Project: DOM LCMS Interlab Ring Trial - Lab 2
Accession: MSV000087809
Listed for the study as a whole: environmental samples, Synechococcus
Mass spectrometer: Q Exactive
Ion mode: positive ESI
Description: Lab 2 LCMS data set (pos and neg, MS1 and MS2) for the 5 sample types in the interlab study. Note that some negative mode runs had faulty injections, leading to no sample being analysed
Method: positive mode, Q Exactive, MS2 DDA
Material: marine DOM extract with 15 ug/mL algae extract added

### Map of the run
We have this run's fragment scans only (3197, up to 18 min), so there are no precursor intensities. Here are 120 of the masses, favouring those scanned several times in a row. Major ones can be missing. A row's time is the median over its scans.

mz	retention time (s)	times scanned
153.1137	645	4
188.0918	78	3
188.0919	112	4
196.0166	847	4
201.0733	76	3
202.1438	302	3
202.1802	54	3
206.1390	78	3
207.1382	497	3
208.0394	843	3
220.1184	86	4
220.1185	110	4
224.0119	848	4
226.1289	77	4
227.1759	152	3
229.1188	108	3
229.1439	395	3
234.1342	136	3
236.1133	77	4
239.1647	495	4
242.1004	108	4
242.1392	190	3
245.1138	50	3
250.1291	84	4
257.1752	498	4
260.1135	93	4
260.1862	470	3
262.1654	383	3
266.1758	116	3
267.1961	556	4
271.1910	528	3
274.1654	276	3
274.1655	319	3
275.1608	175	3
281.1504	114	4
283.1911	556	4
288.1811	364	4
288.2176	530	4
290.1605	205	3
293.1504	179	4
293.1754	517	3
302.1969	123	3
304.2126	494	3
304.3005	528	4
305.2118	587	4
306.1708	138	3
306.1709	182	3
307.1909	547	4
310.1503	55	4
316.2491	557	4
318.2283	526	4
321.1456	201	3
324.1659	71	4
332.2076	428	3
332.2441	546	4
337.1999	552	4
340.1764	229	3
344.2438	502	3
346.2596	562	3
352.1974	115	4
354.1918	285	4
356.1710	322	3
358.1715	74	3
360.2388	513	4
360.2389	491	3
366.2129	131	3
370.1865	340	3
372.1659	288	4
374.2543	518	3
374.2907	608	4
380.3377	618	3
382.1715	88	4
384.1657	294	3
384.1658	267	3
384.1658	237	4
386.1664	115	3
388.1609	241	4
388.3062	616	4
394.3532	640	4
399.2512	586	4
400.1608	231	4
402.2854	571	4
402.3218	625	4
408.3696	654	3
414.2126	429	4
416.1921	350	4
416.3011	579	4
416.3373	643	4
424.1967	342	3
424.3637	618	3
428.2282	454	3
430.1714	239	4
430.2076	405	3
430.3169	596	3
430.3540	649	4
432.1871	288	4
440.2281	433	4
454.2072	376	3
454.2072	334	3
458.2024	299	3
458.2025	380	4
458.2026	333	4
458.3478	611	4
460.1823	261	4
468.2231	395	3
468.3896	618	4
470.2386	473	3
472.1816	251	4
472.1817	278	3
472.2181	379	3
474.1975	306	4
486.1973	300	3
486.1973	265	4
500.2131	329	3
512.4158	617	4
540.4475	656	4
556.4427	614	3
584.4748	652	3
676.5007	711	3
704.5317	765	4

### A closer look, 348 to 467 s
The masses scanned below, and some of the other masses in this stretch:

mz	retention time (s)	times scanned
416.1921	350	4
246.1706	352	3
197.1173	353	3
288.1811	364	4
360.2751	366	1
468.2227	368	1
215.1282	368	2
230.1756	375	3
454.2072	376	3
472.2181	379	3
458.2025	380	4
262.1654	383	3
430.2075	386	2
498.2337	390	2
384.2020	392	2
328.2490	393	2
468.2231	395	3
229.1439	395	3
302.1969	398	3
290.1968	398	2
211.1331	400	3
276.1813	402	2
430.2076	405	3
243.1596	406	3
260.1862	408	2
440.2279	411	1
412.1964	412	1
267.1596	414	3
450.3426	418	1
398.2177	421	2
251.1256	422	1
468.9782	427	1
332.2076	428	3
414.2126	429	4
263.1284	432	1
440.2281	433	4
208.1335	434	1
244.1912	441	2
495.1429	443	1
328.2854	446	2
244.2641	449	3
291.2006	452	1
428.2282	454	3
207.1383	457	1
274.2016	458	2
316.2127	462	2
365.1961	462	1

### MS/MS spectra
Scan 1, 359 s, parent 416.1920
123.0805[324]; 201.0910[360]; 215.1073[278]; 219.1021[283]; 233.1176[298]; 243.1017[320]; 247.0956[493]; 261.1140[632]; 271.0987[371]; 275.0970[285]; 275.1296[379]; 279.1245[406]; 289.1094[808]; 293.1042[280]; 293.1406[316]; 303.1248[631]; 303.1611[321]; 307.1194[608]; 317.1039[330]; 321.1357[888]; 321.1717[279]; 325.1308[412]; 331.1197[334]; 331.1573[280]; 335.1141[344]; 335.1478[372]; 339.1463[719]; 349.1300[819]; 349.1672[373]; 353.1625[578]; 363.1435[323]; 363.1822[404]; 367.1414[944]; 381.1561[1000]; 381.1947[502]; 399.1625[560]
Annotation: Ion formula C19H30NO9+; adduct and structure open. A better scan would help confirm this.

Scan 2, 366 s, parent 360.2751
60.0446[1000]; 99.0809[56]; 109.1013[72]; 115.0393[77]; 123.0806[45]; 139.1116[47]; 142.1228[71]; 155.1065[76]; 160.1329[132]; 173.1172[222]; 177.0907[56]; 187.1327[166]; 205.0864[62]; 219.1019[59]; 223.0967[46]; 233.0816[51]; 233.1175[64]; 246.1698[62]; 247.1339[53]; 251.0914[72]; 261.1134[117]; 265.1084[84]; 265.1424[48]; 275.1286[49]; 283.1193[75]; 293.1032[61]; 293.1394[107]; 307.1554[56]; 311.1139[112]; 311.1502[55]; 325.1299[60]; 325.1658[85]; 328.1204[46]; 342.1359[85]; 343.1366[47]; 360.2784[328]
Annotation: Likely formula C19H37NO5 ([M+H]+, ion C19H38NO5+).
Annotated peaks:
60.0446 C2H6NO+
99.0809 C6H11O+
109.1013 C8H13+
115.0393 C5H7O3+
139.1116 C9H15O+
142.1228 C8H16NO+
155.1065 C9H15O2+
160.1329 C8H18NO2+
173.1172 C9H17O3+
177.0907 C11H13O2+
187.1327 C10H19O3+
246.1698 C12H24NO4+
360.2784 C19H38NO5+ precursor

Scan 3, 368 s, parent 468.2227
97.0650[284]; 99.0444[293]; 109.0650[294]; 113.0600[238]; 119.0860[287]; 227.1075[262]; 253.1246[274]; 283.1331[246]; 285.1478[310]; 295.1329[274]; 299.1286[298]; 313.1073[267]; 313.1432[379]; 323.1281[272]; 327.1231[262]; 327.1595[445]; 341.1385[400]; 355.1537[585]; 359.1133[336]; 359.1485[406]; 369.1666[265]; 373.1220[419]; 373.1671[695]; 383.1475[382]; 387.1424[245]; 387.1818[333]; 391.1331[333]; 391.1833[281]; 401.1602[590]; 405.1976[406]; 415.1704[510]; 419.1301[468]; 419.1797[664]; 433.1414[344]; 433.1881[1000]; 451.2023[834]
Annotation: Ion formula C23H34NO9+; adduct and structure open.

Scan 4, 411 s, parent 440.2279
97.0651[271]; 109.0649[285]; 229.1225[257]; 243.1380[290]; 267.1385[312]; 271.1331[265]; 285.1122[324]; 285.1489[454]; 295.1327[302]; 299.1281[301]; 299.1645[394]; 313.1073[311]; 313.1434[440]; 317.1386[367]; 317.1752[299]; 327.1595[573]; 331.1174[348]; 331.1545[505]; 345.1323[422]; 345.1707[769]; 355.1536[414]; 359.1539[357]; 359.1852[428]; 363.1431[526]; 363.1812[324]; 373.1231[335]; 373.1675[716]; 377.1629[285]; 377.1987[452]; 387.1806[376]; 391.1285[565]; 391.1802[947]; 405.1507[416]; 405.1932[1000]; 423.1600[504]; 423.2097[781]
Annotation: Likely formula C22H30O8 ([M+NH4]+, ion C22H34NO8+).

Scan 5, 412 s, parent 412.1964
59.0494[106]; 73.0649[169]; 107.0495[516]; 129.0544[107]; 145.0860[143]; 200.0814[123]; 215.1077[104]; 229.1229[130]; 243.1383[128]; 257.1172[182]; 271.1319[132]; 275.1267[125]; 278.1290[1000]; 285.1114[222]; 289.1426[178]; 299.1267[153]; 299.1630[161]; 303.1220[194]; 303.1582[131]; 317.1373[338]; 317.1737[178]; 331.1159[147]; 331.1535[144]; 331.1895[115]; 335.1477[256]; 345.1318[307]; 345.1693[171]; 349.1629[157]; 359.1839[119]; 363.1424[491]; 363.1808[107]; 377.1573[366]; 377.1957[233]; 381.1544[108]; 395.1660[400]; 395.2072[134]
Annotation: Likely formula C20H26O8 ([M+NH4]+, ion C20H30NO8+).

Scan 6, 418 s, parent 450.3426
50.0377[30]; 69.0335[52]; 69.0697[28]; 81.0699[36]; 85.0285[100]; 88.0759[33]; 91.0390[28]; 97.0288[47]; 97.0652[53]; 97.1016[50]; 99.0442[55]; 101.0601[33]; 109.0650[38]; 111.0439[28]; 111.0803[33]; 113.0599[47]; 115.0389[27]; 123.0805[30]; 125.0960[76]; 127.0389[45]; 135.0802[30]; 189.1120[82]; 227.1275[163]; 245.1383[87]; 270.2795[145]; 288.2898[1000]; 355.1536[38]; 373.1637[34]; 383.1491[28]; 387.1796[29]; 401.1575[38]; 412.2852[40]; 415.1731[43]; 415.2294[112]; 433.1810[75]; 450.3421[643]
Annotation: Best ion formula, uncertain: C23H48NO7+.
Annotated peaks:
69.0335 C4H5O+
85.0285 C4H5O2+
97.0288 C5H5O2+
97.0652 C6H9O+
97.1016 C7H13+
99.0442 C5H7O2+
113.0599 C6H9O2+
125.0960 C8H13O+
127.0389 C6H7O3+
189.1120 C9H17O4+
227.1275 C12H19O4+
245.1383 C12H21O5+
270.2795 C17H36NO+
288.2898 C17H38NO2+
450.3421 C23H48NO7+ precursor

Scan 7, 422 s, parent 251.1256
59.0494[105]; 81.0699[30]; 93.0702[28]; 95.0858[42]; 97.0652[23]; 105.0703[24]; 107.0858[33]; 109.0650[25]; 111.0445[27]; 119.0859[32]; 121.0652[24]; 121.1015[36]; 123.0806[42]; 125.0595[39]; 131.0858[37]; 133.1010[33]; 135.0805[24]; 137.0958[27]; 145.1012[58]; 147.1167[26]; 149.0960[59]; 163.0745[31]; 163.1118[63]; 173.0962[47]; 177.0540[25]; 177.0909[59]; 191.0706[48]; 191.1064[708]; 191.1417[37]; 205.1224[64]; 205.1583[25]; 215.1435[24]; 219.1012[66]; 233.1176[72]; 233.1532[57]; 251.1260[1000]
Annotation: Likely formula C12H20O4 ([M+Na]+, ion C12H20NaO4+).
Annotated peaks:
59.0494 C3H7O+
81.0699 C6H9+
95.0858 C7H11+
107.0858 C8H11+
119.0859 C9H11+
125.0595 C7H9O2+
131.0858 C10H11+
133.1010 C10H13+
145.1012 C11H13+
149.0960 C10H13O+
163.0745 C10H11O2+
163.1118 C11H15O+
173.0962 C12H13O+
177.0909 C11H13O2+
191.1064 C12H15O2+
251.1260 C12H20NaO4+ precursor

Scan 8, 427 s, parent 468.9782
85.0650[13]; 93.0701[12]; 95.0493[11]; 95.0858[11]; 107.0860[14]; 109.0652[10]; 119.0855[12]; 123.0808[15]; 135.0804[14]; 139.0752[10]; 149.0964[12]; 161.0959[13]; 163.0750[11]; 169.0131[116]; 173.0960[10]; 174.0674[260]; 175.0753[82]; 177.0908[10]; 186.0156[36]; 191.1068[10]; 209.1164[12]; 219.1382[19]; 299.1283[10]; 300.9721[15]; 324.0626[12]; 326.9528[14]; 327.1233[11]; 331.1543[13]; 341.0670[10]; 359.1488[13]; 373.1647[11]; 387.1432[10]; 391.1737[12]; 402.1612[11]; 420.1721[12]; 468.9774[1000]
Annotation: By mass alone: 135.0804 C9H11O+, 107.0860 C8H11+. Formula: undetermined. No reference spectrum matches.

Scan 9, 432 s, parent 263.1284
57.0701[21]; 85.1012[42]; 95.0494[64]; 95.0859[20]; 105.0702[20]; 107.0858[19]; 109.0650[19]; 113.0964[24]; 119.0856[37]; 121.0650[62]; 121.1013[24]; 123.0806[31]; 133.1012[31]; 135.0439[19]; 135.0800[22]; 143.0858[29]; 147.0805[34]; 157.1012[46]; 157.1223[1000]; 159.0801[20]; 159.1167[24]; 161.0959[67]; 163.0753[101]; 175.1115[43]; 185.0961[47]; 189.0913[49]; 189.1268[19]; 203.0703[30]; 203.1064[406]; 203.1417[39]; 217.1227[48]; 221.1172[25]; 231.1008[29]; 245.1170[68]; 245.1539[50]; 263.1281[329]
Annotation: Ion formula C15H19O4+; adduct and structure open.

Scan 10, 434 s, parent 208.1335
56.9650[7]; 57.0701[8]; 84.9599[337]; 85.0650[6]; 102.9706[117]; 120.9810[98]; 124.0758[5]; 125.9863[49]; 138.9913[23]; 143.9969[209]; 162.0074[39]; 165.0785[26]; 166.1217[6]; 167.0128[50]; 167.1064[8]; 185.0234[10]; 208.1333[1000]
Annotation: Best ion formula, uncertain: C12H18NO2+. This ion alone may not settle the call.

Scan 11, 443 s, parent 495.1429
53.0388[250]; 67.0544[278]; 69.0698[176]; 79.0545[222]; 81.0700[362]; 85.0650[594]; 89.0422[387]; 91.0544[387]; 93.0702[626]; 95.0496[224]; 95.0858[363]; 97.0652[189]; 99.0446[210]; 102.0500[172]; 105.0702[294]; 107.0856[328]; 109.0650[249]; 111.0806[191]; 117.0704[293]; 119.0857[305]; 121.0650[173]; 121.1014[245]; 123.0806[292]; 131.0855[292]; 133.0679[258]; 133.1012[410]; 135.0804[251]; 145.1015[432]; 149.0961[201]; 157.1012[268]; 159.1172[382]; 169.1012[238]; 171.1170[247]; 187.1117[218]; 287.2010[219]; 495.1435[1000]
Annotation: By mass alone: 171.1170 C13H15+, 169.1012 C13H13+, 159.1172 C12H15+, 157.1012 C12H13+, 149.0961 C10H13O+, 145.1015 C11H13+, 135.0804 C9H11O+, 133.1012 C10H13+, 131.0855 C10H11+, 121.0650 C8H9O+, 119.0857 C9H11+, 117.0704 C9H9+, 111.0806 C7H11O+, 109.0650 C7H9O+, 107.0856 C8H11+, 105.0702 C8H9+, 99.0446 C5H7O2+, 97.0652 C6H9O+, 95.0858 C7H11+, 95.0496 C6H7O+, 93.0702 C7H9+, 91.0544 C7H7+, 85.0650 C5H9O+, 81.0700 C6H9+, 79.0545 C6H7+, 69.0698 C5H9+, 67.0544 C5H7+, 53.0388 C4H5+. Formula: undetermined. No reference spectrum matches. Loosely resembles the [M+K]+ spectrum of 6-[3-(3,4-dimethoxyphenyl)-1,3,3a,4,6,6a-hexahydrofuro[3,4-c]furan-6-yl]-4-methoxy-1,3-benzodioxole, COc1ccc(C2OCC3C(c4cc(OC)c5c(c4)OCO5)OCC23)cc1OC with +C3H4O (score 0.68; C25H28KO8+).

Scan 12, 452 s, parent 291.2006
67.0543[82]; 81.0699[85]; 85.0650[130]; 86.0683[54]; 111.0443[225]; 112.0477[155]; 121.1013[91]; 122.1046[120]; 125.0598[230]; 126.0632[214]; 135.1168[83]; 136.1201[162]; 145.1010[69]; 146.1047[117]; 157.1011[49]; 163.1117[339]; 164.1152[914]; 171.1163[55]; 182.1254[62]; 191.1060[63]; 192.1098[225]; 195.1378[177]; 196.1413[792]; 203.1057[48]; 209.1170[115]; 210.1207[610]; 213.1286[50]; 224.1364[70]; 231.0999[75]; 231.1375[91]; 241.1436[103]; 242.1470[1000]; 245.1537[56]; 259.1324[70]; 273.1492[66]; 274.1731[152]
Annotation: Losses from the precursor: NH3 to 274.1731. By mass alone: 85.0650 C5H9O+, 81.0699 C6H9+, 67.0543 C5H7+. Formula: undetermined. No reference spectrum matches.

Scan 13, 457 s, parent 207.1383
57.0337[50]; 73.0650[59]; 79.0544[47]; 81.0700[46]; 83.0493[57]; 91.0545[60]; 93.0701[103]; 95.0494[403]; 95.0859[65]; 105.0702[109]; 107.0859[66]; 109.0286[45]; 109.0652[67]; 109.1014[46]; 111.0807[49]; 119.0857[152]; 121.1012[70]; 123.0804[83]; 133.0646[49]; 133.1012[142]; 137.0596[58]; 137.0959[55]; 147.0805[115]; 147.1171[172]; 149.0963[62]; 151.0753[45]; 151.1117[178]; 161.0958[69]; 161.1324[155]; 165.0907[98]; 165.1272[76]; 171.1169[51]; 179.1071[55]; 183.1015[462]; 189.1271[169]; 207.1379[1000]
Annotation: Ion formula C13H19O2+; adduct and structure open.
Annotated peaks:
57.0337 C3H5O+
73.0650 C4H9O+
79.0544 C6H7+
81.0700 C6H9+
83.0493 C5H7O+
91.0545 C7H7+
93.0701 C7H9+
95.0494 C6H7O+
95.0859 C7H11+
105.0702 C8H9+
107.0859 C8H11+
109.0286 C6H5O2+ (loss of C7H14)
109.0652 C7H9O+ (loss of C6H10O)
109.1014 C8H13+ (loss of C5H6O2)
111.0807 C7H11O+ (loss of C6H8O)
119.0857 C9H11+ (loss of C4H8O2)
133.0646 C9H9O+ (loss of C4H10O)
133.1012 C10H13+ (loss of C3H6O2)
137.0596 C8H9O2+ (loss of C5H10)
137.0959 C9H13O+ (loss of C4H6O)
147.0805 C10H11O+ (loss of C3H8O)
147.1171 C11H15+ (loss of C2H4O2)
149.0963 C10H13O+ (loss of C3H6O)
151.0753 C9H11O2+ (loss of C4H8)
151.1117 C10H15O+ (loss of C3H4O)
161.0958 C11H13O+ (loss of C2H6O)
161.1324 C12H17+ (loss of CH2O2)
165.0907 C10H13O2+ (loss of C3H6)
165.1272 C11H17O+ (loss of C2H2O)
171.1169 C13H15+ (loss of 2 H2O)
179.1071 C11H15O2+ (loss of C2H4)
189.1271 C13H17O+ (loss of H2O)
207.1379 C13H19O2+ precursor

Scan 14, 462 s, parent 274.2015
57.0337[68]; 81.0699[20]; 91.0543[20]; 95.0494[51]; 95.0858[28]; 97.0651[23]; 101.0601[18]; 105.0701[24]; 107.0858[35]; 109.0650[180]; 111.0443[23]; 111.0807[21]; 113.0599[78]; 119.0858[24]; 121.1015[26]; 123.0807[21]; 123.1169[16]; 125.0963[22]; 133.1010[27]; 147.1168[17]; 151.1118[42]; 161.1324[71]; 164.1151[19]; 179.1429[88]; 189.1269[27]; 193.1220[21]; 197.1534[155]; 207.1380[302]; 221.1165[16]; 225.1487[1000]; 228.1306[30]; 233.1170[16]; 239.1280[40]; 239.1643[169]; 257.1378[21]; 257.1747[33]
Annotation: Ion formula C14H28NO4+; adduct and structure open.
Annotated peaks:
57.0337 C3H5O+
95.0494 C6H7O+
109.0650 C7H9O+
113.0599 C6H9O2+
161.1324 C12H17+
179.1429 C12H19O+
197.1534 C12H21O2+ (loss of C2H7NO2)
207.1380 C13H19O2+
225.1487 C13H21O3+
239.1643 C14H23O3+ (loss of H2O + NH3)

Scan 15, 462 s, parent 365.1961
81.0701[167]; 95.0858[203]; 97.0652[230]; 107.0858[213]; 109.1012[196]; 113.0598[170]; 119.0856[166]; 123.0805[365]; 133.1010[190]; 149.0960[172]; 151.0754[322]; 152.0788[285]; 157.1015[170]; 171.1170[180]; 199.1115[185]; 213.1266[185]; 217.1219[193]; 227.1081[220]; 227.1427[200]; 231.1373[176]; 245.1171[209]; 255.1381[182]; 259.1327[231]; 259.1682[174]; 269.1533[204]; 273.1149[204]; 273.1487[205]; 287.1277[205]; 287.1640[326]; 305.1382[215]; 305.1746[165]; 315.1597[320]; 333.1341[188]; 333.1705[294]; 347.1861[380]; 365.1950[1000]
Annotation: Likely formula C20H28O6 ([M+H]+, ion C20H29O6+).
Annotated peaks:
81.0701 C6H9+
95.0858 C7H11+
97.0652 C6H9O+
107.0858 C8H11+
109.1012 C8H13+
113.0598 C6H9O2+
119.0856 C9H11+
133.1010 C10H13+
149.0960 C10H13O+
151.0754 C9H11O2+
157.1015 C12H13+
171.1170 C13H15+
199.1115 C14H15O+
213.1266 C15H17O+
217.1219 C14H17O2+
227.1427 C16H19O+
231.1373 C15H19O2+
245.1171 C15H17O3+
255.1381 C17H19O2+
259.1327 C16H19O3+
269.1533 C18H21O2+
273.1487 C17H21O3+ (loss of C3H8O3)
287.1277 C17H19O4+
287.1640 C18H23O3+ (loss of C2H6O3)
305.1382 C17H21O5+ (loss of C3H8O)
305.1746 C18H25O4+ (loss of C2H4O2)
315.1597 C19H23O4+
333.1705 C19H25O5+ (loss of CH4O)
347.1861 C20H27O5+ (loss of H2O)
365.1950 C20H29O6+ precursor

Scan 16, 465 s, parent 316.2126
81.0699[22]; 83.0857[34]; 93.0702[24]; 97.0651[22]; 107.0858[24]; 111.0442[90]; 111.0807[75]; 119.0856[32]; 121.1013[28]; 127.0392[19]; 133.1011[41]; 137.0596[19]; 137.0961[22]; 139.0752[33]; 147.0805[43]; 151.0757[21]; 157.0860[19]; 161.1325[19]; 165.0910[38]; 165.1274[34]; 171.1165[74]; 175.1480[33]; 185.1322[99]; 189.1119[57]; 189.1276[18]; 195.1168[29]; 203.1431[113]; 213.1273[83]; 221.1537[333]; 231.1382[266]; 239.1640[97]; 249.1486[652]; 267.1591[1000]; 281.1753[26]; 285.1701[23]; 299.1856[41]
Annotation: Ion formula C16H30NO5+; adduct and structure open.
Annotated peaks:
111.0442 C6H7O2+
111.0807 C7H11O+
133.1011 C10H13+
147.0805 C10H11O+
171.1165 C13H15+
185.1322 C14H17+
189.1119 C9H17O4+
203.1431 C14H19O+
213.1273 C15H17O+
221.1537 C14H21O2+
231.1382 C15H19O2+
239.1640 C14H23O3+ (loss of C2H7NO2)
249.1486 C15H21O3+
267.1591 C15H23O4+
299.1856 C16H27O5+ (loss of NH3)

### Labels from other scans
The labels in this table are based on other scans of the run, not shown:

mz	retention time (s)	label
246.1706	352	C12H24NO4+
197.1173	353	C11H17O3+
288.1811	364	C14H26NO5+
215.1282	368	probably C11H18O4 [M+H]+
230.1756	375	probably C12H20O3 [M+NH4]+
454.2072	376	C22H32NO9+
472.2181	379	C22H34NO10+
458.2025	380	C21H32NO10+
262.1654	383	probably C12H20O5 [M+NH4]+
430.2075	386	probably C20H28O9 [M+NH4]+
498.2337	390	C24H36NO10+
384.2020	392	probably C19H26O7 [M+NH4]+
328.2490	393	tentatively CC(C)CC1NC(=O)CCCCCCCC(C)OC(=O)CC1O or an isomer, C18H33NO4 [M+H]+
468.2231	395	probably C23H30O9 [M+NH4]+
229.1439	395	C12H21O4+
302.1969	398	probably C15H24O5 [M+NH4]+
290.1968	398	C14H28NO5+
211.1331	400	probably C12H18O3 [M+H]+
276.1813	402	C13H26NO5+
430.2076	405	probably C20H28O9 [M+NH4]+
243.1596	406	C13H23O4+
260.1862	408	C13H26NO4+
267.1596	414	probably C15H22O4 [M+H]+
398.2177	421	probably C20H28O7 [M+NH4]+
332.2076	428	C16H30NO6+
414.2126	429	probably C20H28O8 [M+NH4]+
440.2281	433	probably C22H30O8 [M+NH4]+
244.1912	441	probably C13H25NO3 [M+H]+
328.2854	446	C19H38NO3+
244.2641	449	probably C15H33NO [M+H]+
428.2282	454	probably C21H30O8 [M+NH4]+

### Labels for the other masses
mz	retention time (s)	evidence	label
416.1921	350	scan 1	probably C19H30NO9+
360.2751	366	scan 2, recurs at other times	probably C19H37NO5 [M+H]+ (perhaps background, or a peak's tail)
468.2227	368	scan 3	probably C23H34NO9+
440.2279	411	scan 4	probably C22H30O8 [M+NH4]+
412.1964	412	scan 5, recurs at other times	probably C20H26O8 [M+NH4]+ (perhaps background, or a peak's tail)
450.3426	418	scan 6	tentatively C23H48NO7+
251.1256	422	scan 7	probably C12H20O4 [M+Na]+
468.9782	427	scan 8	unlabelled
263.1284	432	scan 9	probably C15H19O4+
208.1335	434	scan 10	tentatively C12H18NO2+
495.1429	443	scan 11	unlabelled
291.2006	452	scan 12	unlabelled
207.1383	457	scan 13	C13H19O2+
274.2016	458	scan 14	C14H28NO4+
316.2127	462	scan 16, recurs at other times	C16H30NO5+ (perhaps background, or a peak's tail)
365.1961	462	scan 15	probably C20H28O6 [M+H]+